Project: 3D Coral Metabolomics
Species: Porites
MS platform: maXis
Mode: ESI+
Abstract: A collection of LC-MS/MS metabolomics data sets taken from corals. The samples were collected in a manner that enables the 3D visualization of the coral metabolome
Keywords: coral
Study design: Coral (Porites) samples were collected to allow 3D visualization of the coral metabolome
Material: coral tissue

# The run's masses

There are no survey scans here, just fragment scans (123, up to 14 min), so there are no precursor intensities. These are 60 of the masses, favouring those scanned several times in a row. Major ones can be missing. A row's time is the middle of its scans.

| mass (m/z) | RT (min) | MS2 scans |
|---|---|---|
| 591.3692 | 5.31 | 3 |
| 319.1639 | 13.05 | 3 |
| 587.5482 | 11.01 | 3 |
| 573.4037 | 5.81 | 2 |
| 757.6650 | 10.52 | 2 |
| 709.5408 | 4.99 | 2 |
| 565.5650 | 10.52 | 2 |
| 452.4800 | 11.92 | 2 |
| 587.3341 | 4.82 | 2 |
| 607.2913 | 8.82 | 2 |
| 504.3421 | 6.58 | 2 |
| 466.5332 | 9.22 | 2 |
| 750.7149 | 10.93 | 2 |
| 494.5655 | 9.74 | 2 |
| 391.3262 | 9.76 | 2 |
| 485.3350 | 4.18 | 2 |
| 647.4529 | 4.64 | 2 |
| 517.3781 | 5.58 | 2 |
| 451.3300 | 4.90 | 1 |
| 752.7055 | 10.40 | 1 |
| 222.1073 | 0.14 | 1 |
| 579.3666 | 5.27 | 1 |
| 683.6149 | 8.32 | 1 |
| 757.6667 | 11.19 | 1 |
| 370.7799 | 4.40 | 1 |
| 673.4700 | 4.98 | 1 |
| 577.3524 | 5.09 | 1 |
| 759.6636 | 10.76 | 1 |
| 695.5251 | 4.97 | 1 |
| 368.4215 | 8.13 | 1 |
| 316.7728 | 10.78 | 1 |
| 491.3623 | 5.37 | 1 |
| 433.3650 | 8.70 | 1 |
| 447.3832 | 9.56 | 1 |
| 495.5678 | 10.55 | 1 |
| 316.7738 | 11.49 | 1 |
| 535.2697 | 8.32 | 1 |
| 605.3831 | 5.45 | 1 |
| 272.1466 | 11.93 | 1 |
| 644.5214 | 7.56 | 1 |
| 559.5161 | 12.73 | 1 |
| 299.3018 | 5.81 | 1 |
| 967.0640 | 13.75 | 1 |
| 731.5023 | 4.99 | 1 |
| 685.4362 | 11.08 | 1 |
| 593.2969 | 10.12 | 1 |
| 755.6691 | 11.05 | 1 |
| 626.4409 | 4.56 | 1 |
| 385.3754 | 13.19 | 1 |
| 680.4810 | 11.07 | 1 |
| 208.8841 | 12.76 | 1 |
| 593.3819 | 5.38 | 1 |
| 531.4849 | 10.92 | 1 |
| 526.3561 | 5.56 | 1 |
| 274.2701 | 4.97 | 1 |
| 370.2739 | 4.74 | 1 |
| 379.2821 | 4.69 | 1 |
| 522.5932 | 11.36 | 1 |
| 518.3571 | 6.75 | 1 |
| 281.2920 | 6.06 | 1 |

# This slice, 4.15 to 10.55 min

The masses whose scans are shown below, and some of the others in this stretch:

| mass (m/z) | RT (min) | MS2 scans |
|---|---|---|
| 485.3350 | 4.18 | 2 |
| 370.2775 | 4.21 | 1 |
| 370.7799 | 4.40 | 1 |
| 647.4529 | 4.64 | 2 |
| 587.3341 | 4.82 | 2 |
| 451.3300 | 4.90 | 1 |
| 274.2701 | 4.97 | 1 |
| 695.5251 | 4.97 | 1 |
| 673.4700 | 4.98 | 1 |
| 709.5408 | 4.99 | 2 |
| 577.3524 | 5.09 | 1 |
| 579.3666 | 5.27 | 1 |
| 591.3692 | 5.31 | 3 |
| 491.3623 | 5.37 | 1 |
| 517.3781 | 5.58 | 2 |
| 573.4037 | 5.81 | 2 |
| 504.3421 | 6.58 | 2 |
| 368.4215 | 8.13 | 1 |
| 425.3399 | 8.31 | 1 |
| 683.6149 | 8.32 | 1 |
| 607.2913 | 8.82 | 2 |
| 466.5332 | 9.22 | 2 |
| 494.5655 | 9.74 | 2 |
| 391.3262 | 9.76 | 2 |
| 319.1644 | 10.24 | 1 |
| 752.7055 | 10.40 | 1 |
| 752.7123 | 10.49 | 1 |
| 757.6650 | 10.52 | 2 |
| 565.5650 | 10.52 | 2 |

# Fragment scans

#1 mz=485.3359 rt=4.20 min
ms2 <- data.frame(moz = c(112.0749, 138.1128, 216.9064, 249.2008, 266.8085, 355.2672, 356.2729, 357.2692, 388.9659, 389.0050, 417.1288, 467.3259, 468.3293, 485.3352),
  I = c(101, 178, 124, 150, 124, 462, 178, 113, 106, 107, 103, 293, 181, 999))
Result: Neutral losses: H2O to 467.3259. No confident formula. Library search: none.

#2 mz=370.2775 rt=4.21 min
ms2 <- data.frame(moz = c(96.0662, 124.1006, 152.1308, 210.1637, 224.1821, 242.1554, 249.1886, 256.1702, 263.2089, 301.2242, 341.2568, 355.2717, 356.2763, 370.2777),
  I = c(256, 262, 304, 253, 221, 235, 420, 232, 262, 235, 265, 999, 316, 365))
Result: No confident formula. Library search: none.

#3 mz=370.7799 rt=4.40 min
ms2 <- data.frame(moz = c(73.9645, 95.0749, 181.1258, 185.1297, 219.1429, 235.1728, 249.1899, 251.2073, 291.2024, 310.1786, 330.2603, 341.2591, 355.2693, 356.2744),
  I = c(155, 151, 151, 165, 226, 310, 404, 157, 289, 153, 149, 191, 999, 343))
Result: No confident formula. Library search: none.

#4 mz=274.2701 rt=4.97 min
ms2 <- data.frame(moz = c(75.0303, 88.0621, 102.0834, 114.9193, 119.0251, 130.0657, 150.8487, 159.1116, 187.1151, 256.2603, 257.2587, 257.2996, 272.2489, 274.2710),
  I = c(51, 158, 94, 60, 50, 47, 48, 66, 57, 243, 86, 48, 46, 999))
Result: Neutral losses: H2O to 256.2603. No confident formula. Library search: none.

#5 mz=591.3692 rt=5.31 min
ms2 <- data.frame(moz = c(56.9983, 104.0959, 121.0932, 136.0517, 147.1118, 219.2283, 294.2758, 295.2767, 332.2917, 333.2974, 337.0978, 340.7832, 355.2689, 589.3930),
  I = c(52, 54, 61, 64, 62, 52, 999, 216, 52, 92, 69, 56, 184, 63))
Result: Fragments with one fitting formula: 147.1118 C6H15N2O2+, 56.9983 C2HO2+. No confident formula. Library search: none.

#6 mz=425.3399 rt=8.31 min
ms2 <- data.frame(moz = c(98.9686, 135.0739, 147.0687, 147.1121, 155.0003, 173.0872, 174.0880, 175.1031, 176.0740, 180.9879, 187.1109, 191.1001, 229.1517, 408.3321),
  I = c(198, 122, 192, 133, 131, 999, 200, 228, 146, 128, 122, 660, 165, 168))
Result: Fragments with one fitting formula: 147.1121 C6H15N2O2+. No confident formula. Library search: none.

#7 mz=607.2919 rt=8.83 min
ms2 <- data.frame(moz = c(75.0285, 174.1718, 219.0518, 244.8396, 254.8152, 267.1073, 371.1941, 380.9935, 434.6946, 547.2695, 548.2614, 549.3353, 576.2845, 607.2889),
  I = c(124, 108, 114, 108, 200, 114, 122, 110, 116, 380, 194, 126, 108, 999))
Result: Neutral losses: C2H4O2 to 547.2695. Fragments with one fitting formula: 174.1718 C7H20N5+. No confident formula. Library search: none.

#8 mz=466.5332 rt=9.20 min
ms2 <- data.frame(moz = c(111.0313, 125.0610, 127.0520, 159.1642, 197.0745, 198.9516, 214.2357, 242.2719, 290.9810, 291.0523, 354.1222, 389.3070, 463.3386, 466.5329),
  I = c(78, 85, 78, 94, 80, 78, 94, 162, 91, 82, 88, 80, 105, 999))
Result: Tentative composition C32H68N+. This scan alone may not settle the call.

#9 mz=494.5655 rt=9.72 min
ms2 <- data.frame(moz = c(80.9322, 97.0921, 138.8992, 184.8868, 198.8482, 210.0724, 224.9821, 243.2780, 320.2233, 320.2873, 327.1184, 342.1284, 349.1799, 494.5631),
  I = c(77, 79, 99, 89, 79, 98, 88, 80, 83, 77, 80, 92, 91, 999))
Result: Tentative composition C34H72N+. This scan alone may not settle the call.

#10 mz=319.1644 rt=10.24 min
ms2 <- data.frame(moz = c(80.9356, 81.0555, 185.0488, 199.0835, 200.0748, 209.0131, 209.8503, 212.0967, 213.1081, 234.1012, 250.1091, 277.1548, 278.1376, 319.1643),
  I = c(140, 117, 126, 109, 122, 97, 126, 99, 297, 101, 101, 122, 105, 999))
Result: Neutral losses: C2H2O to 277.1548. No confident formula. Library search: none.

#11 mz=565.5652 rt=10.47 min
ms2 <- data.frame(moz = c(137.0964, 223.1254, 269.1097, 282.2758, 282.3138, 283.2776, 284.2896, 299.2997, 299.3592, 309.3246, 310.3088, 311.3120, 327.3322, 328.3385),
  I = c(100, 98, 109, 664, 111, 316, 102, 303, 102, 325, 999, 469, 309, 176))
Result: Tentative composition C36H73N2O2+. Some main peaks are unassigned, so the spectrum may be mixed.

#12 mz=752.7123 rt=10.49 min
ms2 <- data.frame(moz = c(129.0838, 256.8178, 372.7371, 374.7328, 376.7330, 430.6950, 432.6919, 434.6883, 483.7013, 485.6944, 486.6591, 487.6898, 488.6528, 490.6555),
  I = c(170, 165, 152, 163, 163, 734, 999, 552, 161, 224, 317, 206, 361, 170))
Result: Tentative composition C47H94NO5+. Some main peaks are unassigned, so the spectrum may be mixed.

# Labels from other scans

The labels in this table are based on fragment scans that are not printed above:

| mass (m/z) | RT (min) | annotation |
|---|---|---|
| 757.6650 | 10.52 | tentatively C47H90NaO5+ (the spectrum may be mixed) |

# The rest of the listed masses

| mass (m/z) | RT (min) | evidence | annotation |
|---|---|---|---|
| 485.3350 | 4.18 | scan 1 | unlabelled |
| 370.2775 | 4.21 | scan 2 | unlabelled |
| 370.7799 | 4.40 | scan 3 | unlabelled |
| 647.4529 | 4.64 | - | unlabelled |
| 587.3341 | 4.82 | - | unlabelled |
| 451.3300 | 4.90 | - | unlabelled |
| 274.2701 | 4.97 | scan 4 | unlabelled |
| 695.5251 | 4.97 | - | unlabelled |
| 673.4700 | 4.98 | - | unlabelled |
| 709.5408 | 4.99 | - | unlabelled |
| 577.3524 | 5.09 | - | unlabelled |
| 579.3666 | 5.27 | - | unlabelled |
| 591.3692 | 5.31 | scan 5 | unlabelled |
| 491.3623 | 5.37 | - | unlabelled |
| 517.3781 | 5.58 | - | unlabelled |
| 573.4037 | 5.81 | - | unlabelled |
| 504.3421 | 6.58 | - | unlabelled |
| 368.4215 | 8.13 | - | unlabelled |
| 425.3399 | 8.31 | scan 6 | unlabelled |
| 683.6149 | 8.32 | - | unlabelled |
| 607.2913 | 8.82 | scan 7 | unlabelled |
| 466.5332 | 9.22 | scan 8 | tentatively C32H68N+ |
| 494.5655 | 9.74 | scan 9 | tentatively C34H72N+ |
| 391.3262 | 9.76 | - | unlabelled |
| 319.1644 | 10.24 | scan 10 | unlabelled |
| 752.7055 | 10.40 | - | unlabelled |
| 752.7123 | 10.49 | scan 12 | tentatively C47H94NO5+ (the spectrum may be mixed) |
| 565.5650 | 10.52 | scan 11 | tentatively C36H73N2O2+ (the spectrum may be mixed) |